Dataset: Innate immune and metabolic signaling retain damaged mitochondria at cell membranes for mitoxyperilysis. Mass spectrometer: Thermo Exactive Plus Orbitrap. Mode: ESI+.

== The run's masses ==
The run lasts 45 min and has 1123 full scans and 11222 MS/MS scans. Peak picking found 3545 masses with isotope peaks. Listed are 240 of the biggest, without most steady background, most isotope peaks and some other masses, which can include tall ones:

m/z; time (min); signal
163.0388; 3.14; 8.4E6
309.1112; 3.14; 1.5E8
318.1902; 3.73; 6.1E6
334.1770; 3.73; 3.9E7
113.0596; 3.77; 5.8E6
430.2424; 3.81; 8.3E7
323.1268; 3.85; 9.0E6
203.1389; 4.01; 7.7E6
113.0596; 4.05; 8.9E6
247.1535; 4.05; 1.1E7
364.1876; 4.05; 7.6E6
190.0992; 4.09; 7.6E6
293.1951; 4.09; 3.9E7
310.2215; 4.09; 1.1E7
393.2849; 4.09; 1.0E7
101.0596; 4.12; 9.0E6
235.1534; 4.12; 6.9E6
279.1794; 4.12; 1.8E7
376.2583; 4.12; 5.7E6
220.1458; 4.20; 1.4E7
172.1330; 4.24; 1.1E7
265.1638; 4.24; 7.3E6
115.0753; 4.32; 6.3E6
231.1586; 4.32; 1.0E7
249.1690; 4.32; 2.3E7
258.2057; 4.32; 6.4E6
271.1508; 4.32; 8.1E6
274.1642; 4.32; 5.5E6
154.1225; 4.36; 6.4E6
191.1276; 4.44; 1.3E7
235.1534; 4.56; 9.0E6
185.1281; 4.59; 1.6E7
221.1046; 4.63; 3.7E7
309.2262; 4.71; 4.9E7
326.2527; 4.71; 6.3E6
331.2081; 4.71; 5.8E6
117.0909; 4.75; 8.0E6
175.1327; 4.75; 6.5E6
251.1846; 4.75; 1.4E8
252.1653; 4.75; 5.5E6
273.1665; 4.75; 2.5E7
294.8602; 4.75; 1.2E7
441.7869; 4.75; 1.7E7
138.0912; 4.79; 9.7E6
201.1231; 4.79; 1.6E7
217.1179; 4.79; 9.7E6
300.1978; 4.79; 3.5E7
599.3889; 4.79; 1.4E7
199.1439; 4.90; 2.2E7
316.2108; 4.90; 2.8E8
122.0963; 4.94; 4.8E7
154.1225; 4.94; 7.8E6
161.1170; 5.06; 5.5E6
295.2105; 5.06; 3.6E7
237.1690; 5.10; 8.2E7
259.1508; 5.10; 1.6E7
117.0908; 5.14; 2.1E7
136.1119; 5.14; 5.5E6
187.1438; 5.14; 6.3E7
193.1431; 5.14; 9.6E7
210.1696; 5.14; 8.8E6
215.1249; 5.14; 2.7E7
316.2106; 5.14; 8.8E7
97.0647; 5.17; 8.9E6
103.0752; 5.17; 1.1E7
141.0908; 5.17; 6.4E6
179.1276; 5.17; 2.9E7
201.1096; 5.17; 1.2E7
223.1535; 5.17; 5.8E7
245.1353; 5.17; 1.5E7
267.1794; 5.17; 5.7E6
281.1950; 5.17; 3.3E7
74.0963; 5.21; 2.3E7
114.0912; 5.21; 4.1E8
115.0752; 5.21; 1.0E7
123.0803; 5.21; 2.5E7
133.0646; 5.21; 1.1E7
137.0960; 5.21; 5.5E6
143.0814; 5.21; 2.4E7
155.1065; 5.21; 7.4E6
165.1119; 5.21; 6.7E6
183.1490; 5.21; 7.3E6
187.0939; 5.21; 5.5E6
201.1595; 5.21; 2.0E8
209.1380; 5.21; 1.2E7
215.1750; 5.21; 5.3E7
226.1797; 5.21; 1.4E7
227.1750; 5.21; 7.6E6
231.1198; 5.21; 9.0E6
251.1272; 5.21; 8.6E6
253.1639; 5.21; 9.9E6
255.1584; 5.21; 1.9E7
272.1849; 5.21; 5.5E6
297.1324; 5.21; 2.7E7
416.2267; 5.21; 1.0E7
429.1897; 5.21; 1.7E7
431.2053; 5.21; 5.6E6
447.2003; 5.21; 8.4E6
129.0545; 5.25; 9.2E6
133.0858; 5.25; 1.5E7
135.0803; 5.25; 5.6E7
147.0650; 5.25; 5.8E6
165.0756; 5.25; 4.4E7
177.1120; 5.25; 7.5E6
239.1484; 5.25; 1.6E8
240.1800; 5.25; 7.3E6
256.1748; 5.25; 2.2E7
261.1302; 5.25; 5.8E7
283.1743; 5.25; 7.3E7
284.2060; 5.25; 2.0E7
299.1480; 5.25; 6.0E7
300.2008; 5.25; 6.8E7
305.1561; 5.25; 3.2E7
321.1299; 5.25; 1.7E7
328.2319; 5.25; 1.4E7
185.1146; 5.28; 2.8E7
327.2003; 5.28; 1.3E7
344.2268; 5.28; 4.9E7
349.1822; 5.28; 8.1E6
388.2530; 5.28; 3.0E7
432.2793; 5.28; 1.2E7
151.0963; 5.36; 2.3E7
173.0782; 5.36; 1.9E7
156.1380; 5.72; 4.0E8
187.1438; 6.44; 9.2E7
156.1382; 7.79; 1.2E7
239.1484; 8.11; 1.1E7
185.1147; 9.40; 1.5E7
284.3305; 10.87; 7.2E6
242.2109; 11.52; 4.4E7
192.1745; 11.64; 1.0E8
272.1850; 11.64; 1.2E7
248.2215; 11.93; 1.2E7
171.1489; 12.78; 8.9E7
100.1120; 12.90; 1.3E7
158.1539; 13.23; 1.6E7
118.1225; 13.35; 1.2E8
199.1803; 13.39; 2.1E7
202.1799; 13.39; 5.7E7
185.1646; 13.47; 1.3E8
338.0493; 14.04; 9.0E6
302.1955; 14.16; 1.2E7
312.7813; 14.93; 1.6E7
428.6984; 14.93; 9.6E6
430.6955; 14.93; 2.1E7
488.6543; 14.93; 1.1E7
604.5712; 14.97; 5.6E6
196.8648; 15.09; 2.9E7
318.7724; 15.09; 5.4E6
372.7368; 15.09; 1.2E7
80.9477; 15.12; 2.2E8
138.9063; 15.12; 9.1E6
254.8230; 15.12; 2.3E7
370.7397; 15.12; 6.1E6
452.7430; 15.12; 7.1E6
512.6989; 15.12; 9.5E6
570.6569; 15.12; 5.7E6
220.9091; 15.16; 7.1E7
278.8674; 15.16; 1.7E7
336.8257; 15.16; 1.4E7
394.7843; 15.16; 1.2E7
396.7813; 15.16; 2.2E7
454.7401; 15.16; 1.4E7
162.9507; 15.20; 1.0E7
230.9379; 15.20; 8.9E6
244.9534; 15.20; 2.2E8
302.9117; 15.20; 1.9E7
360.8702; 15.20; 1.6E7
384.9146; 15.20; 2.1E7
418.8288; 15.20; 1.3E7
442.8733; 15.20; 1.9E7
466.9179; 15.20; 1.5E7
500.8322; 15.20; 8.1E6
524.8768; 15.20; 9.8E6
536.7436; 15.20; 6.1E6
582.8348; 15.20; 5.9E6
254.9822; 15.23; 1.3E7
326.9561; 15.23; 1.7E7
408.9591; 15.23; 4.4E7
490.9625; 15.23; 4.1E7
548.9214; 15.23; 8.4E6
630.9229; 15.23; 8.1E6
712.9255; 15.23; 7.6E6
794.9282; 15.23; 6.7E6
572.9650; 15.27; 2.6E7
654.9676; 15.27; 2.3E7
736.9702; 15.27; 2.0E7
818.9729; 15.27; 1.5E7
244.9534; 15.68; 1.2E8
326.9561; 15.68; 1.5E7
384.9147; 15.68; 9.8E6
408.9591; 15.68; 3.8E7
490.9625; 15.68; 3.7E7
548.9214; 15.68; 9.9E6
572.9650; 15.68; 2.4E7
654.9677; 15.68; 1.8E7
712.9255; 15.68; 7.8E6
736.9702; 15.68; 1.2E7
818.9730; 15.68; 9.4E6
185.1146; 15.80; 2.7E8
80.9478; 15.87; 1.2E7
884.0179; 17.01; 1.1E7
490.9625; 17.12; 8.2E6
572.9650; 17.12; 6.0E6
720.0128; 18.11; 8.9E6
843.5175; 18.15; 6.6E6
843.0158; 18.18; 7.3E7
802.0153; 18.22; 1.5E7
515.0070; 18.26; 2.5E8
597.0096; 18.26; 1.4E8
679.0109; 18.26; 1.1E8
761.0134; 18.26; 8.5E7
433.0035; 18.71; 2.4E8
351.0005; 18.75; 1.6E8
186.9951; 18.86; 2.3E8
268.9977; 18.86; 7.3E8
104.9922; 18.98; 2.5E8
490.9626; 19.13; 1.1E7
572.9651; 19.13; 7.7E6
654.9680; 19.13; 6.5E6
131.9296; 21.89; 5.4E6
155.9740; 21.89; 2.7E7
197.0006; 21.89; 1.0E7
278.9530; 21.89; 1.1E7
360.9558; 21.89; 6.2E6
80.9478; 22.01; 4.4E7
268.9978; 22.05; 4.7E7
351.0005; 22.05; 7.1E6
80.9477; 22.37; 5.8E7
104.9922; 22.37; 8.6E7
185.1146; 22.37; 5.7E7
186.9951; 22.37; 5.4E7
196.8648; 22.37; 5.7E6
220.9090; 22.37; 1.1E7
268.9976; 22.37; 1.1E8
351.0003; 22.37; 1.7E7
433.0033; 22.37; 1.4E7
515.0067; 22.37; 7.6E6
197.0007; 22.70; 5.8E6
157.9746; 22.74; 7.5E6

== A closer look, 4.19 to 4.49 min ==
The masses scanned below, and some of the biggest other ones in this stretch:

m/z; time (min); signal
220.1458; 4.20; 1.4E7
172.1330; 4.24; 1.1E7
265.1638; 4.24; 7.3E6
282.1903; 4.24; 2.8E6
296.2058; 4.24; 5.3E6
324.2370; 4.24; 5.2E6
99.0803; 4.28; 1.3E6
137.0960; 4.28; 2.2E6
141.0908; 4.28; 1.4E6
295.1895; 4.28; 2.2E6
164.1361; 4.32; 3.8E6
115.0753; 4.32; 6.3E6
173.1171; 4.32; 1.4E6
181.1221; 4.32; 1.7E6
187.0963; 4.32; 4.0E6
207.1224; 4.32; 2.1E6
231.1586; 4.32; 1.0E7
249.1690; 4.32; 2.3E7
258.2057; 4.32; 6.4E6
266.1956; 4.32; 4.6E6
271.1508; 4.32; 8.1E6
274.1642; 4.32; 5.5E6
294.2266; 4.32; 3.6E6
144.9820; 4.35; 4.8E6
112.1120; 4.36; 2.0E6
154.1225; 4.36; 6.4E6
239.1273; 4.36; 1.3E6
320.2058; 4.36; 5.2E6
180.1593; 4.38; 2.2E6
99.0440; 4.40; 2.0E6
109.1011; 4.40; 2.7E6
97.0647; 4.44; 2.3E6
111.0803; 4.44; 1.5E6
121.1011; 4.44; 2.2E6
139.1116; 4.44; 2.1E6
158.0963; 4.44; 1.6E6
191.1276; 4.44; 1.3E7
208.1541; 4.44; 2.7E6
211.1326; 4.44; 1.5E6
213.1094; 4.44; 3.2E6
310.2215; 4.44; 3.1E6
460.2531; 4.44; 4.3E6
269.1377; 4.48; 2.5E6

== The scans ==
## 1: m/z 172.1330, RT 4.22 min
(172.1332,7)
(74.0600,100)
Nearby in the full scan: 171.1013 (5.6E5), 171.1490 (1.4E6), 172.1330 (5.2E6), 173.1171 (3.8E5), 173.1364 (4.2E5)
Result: [M+H]+ of C9H17NO2; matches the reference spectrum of CC1(C)CC(=O)CC(C)(C)N1O.
Peaks:
74.0600 = C3H8NO+ (C6H10O lost)
172.1332 = C9H18NO2+ precursor

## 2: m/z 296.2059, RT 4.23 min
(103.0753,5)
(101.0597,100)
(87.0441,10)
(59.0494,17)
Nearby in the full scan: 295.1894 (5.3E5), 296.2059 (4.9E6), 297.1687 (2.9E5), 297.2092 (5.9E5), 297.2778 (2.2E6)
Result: Composition C13H30NO6+; not identified further. Confidence 0.98.
Peaks:
59.0494 = C3H7O+
87.0441 = C4H7O2+
101.0597 = C5H9O2+
103.0753 = C5H11O2+ (C8H19NO4 lost)

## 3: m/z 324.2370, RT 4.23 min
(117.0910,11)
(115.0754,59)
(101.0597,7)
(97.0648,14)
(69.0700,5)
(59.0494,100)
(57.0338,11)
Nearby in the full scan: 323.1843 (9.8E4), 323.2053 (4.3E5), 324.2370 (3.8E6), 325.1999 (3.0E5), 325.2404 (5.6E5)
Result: Composition C15H34NO6+; not identified further. Confidence 1.00.
Peaks:
57.0338 = C3H5O+
59.0494 = C3H7O+
69.0700 = C5H9+
97.0648 = C6H9O+
101.0597 = C5H9O2+
115.0754 = C6H11O2+
117.0910 = C6H13O2+

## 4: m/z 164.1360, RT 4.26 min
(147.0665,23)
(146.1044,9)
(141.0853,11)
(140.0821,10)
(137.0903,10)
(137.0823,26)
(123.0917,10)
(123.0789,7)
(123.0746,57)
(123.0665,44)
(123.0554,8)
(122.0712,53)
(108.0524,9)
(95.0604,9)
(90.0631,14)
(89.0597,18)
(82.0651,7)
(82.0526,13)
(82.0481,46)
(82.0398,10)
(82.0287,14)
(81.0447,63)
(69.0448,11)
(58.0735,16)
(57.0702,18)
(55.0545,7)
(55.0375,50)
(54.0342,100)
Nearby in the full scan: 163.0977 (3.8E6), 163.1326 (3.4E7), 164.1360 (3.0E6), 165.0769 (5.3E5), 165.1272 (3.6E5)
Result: Not annotated.

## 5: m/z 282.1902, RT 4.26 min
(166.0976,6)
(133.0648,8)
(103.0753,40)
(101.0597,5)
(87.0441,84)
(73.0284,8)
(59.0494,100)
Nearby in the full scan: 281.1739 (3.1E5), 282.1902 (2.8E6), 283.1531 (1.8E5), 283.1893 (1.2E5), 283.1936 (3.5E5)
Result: C12H28NO6+; most likely C12H24O6 as [M+NH4]+. No structure assigned. Confidence 0.76.
Peaks:
59.0494 = C3H7O+
73.0284 = C3H5O2+
87.0441 = C4H7O2+
101.0597 = C5H9O2+
103.0753 = C5H11O2+ (C7H17NO4 lost)
133.0648 = C9H9O+

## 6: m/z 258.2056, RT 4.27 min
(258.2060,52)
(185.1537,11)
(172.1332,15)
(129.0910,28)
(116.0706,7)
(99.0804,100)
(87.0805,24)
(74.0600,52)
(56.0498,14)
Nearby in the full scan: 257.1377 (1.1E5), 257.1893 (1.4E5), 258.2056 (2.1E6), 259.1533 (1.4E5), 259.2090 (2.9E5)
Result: C14H28NO3+; most likely C14H27NO3 as [M+H]+. No structure assigned. Confidence 0.86.
Peaks:
56.0498 = C3H6N+
74.0600 = C3H8NO+ (C11H20O2 lost)
87.0805 = C5H11O+ (C9H17NO2 lost)
99.0804 = C6H11O+ (C8H17NO2 lost)
116.0706 = C5H10NO2+ (C9H18O lost)
129.0910 = C7H13O2+ (C7H15NO lost)
172.1332 = C9H18NO2+ (C5H10O lost)
185.1537 = C11H21O2+ (C3H7NO lost)
258.2060 = C14H28NO3+ precursor

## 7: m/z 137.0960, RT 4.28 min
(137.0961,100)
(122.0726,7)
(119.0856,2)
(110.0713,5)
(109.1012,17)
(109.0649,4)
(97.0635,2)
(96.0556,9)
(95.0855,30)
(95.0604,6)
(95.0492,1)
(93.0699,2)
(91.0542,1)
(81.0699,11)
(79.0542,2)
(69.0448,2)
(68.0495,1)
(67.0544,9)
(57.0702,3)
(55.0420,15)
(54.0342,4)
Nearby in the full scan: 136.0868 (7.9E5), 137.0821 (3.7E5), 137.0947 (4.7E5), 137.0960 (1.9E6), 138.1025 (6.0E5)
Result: Composition C9H13O+; not identified further. Confidence 1.00.
Peaks:
57.0702 = C4H9+ (C5H4O lost)
67.0544 = C5H7+ (C4H6O lost)
79.0542 = C6H7+ (C3H6O lost)
81.0699 = C6H9+ (C3H4O lost)
91.0542 = C7H7+ (C2H6O lost)
93.0699 = C7H9+ (C2H4O lost)
95.0492 = C6H7O+ (C3H6 lost)
95.0855 = C7H11+ (C2H2O lost)
109.0649 = C7H9O+ (C2H4 lost)
109.1012 = C8H13+ (CO lost)
119.0856 = C9H11+ (H2O lost)
122.0726 = C8H10O+•
137.0961 = C9H13O+ precursor
Structure candidates for C9H12O [M+H]+, most likely first:
0.05 4-Ethyl-2-methylphenol, CCc1ccc(O)c(C)c1
0.04 2-Ethyl-6-methylphenol, CCc1cccc(C)c1O
0.04 Cc1ccc(C(C)O)cc1
0.03 2-Ethyl-4-methylphenol, CCc1cc(C)ccc1O
0.84 something else

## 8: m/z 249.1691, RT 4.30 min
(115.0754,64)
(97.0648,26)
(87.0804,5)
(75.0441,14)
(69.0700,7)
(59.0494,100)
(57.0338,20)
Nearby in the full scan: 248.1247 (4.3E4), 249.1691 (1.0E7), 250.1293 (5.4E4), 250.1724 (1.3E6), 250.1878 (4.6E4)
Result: C12H25O5+; most likely C12H24O5 as [M+H]+. No structure assigned. Confidence 0.98. Likely class: Organooxygen compounds.
Peaks:
57.0338 = C3H5O+ (C9H20O4 lost)
59.0494 = C3H7O+ (C9H18O4 lost)
69.0700 = C5H9+ (C7H16O5 lost)
75.0441 = C3H7O2+ (C9H18O3 lost)
87.0804 = C5H11O+ (C7H14O4 lost)
97.0648 = C6H9O+
115.0754 = C6H11O2+ (C6H14O3 lost)

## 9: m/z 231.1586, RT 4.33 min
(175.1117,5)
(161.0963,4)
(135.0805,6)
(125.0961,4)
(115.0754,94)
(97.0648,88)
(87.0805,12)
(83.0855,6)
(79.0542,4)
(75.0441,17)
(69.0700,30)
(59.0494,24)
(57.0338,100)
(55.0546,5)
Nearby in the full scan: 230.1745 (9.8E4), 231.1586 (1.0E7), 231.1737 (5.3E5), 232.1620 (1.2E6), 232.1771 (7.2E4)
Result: Appears at about the same time as scan 8, and the two masses fit one molecule, C12H24O5, as [M+H]+ there and [M+H-H2O]+ here. So this ion is probably C12H23O4+.
Peaks:
55.0546 = C4H7+ (C8H16O4 lost)
57.0338 = C3H5O+ (C9H18O3 lost)
59.0494 = C3H7O+ (C9H16O3 lost)
69.0700 = C5H9+ (C7H14O4 lost)
75.0441 = C3H7O2+ (C9H16O2 lost)
79.0542 = C6H7+
83.0855 = C6H11+ (C6H12O4 lost)
87.0805 = C5H11O+ (C7H12O3 lost)
97.0648 = C6H9O+ (C6H14O3 lost)
115.0754 = C6H11O2+ (C6H12O2 lost)
125.0961 = C8H13O+ (C4H10O3 lost)
135.0805 = C9H11O+
161.0963 = C11H13O+

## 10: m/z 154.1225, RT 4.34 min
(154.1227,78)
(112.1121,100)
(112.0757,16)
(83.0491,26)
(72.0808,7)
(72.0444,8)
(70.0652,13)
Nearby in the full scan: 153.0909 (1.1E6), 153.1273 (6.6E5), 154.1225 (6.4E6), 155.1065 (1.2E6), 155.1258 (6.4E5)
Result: Tentative composition C9H16NO+. Confidence 0.78.
Peaks:
70.0652 = C4H8N+ (C5H8O lost)
72.0444 = C3H6NO+ (C6H10 lost)
72.0808 = C4H10N+ (C5H6O lost)
83.0491 = C5H7O+ (C4H9N lost)
112.0757 = C6H10NO+ (C3H6 lost)
112.1121 = C7H14N+ (C2H2O lost)
154.1227 = C9H16NO+ precursor

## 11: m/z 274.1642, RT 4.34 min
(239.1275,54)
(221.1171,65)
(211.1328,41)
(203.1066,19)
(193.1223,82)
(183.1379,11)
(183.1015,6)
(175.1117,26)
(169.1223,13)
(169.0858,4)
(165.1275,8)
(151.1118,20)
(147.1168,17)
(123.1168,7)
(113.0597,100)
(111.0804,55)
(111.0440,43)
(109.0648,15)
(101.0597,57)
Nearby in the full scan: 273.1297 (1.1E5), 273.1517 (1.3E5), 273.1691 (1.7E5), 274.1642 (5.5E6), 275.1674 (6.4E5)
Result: Composition C13H24NO5+; not identified further. Confidence 1.00.
Peaks:
101.0597 = C5H9O2+ (C8H15NO3 lost)
109.0648 = C7H9O+ (C6H15NO4 lost)
111.0440 = C6H7O2+ (C7H17NO3 lost)
111.0804 = C7H11O+ (C6H13NO4 lost)
113.0597 = C6H9O2+ (C7H15NO3 lost)
123.1168 = C9H15+ (C4H9NO5 lost)
147.1168 = C11H15+
151.1118 = C10H15O+ (C3H9NO4 lost)
165.1275 = C11H17O+ (C2H7NO4 lost)
169.0858 = C9H13O3+ (C4H11NO2 lost)
169.1223 = C10H17O2+ (C3H7NO3 lost)
175.1117 = C12H15O+
183.1015 = C10H15O3+ (C3H9NO2 lost)
183.1379 = C11H19O2+ (C2H5NO3 lost)
193.1223 = C12H17O2+
203.1066 = C13H15O2+
211.1328 = C12H19O3+ (CH5NO2 lost)
221.1171 = C13H17O3+ (2 H2O + NH3 lost)
239.1275 = C13H19O4+ (H2O + NH3 lost)

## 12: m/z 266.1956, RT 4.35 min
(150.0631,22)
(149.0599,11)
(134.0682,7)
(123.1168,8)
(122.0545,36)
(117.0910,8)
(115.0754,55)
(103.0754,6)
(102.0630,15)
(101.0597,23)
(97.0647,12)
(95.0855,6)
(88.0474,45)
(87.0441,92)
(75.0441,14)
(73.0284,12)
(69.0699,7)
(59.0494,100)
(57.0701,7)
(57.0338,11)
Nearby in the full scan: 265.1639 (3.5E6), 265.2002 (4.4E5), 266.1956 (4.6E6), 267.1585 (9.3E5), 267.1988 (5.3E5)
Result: Appears at about the same time as scan 8, and together they fit one molecule, C12H24O5, as [M+H]+ there and [M+NH4]+ here. So this ion is probably C12H28NO5+.
Peaks:
57.0338 = C3H5O+
57.0701 = C4H9+
59.0494 = C3H7O+
69.0699 = C5H9+
73.0284 = C3H5O2+
75.0441 = C3H7O2+ (C9H21NO3 lost)
87.0441 = C4H7O2+
95.0855 = C7H11+
97.0647 = C6H9O+
101.0597 = C5H9O2+
103.0754 = C5H11O2+ (C7H17NO3 lost)
115.0754 = C6H11O2+
117.0910 = C6H13O2+ (C6H15NO3 lost)
123.1168 = C9H15+

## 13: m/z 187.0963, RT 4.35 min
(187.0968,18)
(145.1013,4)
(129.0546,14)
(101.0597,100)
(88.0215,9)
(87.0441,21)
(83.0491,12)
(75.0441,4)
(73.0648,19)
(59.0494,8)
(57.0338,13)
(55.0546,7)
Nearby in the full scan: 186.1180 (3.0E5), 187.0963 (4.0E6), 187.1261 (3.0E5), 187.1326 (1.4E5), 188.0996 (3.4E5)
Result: Tentative composition C9H15O4+. Confidence 0.85.
Peaks:
55.0546 = C4H7+ (C5H8O4 lost)
57.0338 = C3H5O+ (C6H10O3 lost)
59.0494 = C3H7O+ (C6H8O3 lost)
73.0648 = C4H9O+ (C5H6O3 lost)
75.0441 = C3H7O2+ (C6H8O2 lost)
83.0491 = C5H7O+ (C4H8O3 lost)
87.0441 = C4H7O2+ (C5H8O2 lost)
101.0597 = C5H9O2+ (C4H6O2 lost)
129.0546 = C6H9O3+ (C3H6O lost)
187.0968 = C9H15O4+ precursor

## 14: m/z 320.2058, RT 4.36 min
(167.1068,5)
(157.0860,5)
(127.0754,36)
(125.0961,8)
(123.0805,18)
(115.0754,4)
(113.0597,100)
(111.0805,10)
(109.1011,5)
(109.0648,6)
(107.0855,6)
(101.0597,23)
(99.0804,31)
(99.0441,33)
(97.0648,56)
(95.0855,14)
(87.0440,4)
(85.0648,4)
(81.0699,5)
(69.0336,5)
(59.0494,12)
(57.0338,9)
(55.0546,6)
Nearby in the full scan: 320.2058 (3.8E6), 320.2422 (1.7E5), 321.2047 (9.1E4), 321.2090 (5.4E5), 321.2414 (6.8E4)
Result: Composition C15H30NO6+; not identified further. Confidence 0.99.
Peaks:
55.0546 = C4H7+
57.0338 = C3H5O+
59.0494 = C3H7O+
69.0336 = C4H5O+
81.0699 = C6H9+
85.0648 = C5H9O+
87.0440 = C4H7O2+
95.0855 = C7H11+
97.0648 = C6H9O+
99.0441 = C5H7O2+
99.0804 = C6H11O+
101.0597 = C5H9O2+
107.0855 = C8H11+
109.0648 = C7H9O+
109.1011 = C8H13+
111.0805 = C7H11O+
113.0597 = C6H9O2+
115.0754 = C6H11O2+
123.0805 = C8H11O+
125.0961 = C8H13O+ (C7H17NO5 lost)
127.0754 = C7H11O2+ (C8H19NO4 lost)
157.0860 = C8H13O3+ (C7H17NO3 lost)
167.1068 = C10H15O2+

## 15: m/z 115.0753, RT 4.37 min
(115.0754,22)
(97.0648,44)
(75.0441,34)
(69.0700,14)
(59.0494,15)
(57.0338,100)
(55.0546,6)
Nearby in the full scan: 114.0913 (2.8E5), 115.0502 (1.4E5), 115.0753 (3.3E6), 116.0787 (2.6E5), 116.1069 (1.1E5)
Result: Composition C6H11O2+; not identified further. Confidence 1.00.
Peaks:
55.0546 = C4H7+ (C2H4O2 lost)
57.0338 = C3H5O+ (C3H6O lost)
59.0494 = C3H7O+ (C3H4O lost)
69.0700 = C5H9+ (CH2O2 lost)
75.0441 = C3H7O2+ (C3H4 lost)
97.0648 = C6H9O+ (H2O lost)
115.0754 = C6H11O2+ precursor

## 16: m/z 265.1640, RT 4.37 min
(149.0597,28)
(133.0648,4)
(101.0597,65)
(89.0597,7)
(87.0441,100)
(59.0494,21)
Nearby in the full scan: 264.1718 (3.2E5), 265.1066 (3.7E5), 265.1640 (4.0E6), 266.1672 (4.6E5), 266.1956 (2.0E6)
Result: Elutes with scan 5, and together they fit one molecule, C12H24O6, as [M+NH4]+ there and [M+H]+ here. That would make the ion C12H25O6+.
Peaks:
59.0494 = C3H7O+
87.0441 = C4H7O2+ (C8H18O4 lost)
89.0597 = C4H9O2+ (C8H16O4 lost)
101.0597 = C5H9O2+ (C7H16O4 lost)
133.0648 = C9H9O+
149.0597 = C9H9O2+
Structure candidates for C12H24O6 [M+H]+, most likely first:
0.52 18-Crown-6, C1COCCOCCOCCOCCOCCO1
0.05 2-[2-[2-(2-ethoxyethoxy)ethoxy]ethoxy]ethyl acetate, CCOCCOCCOCCOCCOC(C)=O (in silico)
0.43 something else

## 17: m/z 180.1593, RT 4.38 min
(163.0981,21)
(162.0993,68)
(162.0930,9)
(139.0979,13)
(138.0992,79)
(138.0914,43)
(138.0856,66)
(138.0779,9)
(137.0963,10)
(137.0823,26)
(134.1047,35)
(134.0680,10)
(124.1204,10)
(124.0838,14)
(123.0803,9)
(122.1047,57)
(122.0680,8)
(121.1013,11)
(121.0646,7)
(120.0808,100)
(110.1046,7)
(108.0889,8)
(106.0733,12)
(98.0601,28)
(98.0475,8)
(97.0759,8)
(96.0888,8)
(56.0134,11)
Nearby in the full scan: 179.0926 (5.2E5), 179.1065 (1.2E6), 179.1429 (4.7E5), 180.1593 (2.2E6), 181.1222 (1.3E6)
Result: No confident match or formula.

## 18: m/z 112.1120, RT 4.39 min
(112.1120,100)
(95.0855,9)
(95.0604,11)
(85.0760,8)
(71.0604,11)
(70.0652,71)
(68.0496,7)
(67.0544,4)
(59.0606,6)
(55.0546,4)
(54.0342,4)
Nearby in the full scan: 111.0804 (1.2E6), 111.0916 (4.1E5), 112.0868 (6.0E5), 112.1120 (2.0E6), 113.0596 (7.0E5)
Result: Comes out with scan 10, which has this ion among its fragments, so it may be a piece broken off in the ion source. From this scan alone: Tentative composition C7H14N+. Confidence 0.74.
Peaks:
54.0342 = C3H4N+ (C4H10 lost)
55.0546 = C4H7+ (C3H7N lost)
67.0544 = C5H7+ (C2H7N lost)
68.0496 = C4H6N+ (C3H8 lost)
70.0652 = C4H8N+ (C3H6 lost)
95.0855 = C7H11+ (NH3 lost)
112.1120 = C7H14N+ precursor

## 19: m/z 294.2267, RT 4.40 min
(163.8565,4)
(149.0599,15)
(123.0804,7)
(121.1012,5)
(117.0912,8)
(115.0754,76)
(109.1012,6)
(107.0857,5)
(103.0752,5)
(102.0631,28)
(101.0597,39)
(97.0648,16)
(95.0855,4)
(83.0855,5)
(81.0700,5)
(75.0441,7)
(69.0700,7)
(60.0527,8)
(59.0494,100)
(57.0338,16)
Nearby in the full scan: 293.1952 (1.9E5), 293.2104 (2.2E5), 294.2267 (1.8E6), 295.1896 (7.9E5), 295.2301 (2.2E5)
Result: Tentative composition C14H32NO5+. Confidence 0.77.
Peaks:
57.0338 = C3H5O+
59.0494 = C3H7O+
69.0700 = C5H9+
75.0441 = C3H7O2+
81.0700 = C6H9+
83.0855 = C6H11+
95.0855 = C7H11+
97.0648 = C6H9O+
101.0597 = C5H9O2+
103.0752 = C5H11O2+ (C9H21NO3 lost)
107.0857 = C8H11+
109.1012 = C8H13+
115.0754 = C6H11O2+
117.0912 = C6H13O2+ (C8H19NO3 lost)
121.1012 = C9H13+
123.0804 = C8H11O+

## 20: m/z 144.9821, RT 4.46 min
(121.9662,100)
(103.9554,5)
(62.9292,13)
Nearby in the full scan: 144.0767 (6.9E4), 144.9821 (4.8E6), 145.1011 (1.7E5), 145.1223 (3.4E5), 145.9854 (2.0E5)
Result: Reads as inorganic or metal-containing ion. Confidence 0.80.

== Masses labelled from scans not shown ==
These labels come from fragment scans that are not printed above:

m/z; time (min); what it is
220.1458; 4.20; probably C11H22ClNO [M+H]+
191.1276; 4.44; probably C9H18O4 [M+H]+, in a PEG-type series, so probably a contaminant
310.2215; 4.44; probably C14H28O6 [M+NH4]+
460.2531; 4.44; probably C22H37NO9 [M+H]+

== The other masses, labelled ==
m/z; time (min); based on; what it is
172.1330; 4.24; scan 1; putatively CC1(C)CC(=O)CC(C)(C)N1O, C9H17NO2 [M+H]+, usually a lab contaminant
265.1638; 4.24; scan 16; probably C12H24O6 [M+H]+
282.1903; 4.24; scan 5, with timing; probably [M+NH4]+ of the molecule that gives 265.1638 (C12H24O6)
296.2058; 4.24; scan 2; C13H30NO6+
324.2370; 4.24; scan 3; C15H34NO6+
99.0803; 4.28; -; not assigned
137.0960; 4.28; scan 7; C9H13O+
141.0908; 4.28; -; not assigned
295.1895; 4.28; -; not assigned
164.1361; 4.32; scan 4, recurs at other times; not assigned (perhaps background, or a peak's tail)
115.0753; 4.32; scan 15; C6H11O2+, in a PEG-type series, so probably a contaminant
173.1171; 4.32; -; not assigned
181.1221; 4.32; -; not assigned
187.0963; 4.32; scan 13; tentatively C9H15O4+
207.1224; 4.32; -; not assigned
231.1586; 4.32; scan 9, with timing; probably [M+H-H2O]+ of the molecule that gives 249.1690 (C12H24O5), in a PEG-type series, so probably a contaminant
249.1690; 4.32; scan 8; probably C12H24O5 [M+H]+, in a PEG-type series, so probably a contaminant
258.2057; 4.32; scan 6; probably C14H27NO3 [M+H]+
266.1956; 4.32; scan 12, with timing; probably [M+NH4]+ of the molecule that gives 249.1690 (C12H24O5), in a PEG-type series, so probably a contaminant
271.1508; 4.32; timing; probably [M+Na]+ of the molecule that gives 249.1690 (C12H24O5), in a PEG-type series, so probably a contaminant
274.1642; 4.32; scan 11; C13H24NO5+
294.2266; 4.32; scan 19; tentatively C14H32NO5+
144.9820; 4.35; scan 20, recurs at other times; probably an inorganic or metal-containing ion (perhaps background, or a peak's tail)
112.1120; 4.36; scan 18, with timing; C7H14N+, probably an in-source fragment of the molecule that gives 154.1225 (tentatively C9H16NO+)
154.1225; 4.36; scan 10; tentatively C9H16NO+
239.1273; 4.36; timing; probably an in-source fragment of the molecule that gives 274.1642 (C13H24NO5+)
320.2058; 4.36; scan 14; C15H30NO6+
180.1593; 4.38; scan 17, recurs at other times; not assigned (perhaps background, or a peak's tail)
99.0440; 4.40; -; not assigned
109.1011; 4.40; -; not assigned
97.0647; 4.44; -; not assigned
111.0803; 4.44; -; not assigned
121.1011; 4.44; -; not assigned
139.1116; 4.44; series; likely a PEG-type polymer or detergent, in a series with steps of C2H4O
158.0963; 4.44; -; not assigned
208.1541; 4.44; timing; probably [M+NH4]+ of the molecule that gives 191.1276 (C9H18O4), in a PEG-type series, so probably a contaminant
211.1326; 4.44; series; likely a PEG-type polymer or detergent, in a series with steps of C2H4O
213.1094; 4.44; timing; probably [M+Na]+ of the molecule that gives 191.1276 (C9H18O4), in a PEG-type series, so probably a contaminant
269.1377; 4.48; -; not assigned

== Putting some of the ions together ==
- At 4.24 min, 2 masses probably come from one molecule, C12H24O6: 265.1638 [M+H]+ and 282.1903 [M+NH4]+.
- At 4.32 min, 4 masses probably come from one molecule, C12H24O5, in a PEG-type series, so probably a contaminant: 249.1690 [M+H]+, 271.1508 [M+Na]+, 266.1956 [M+NH4]+ and 231.1586 [M+H-H2O]+.
- At 4.44 min, 3 masses probably come from one molecule, C9H18O4, in a PEG-type series, so probably a contaminant: 191.1276 [M+H]+, 213.1094 [M+Na]+ and 208.1541 [M+NH4]+.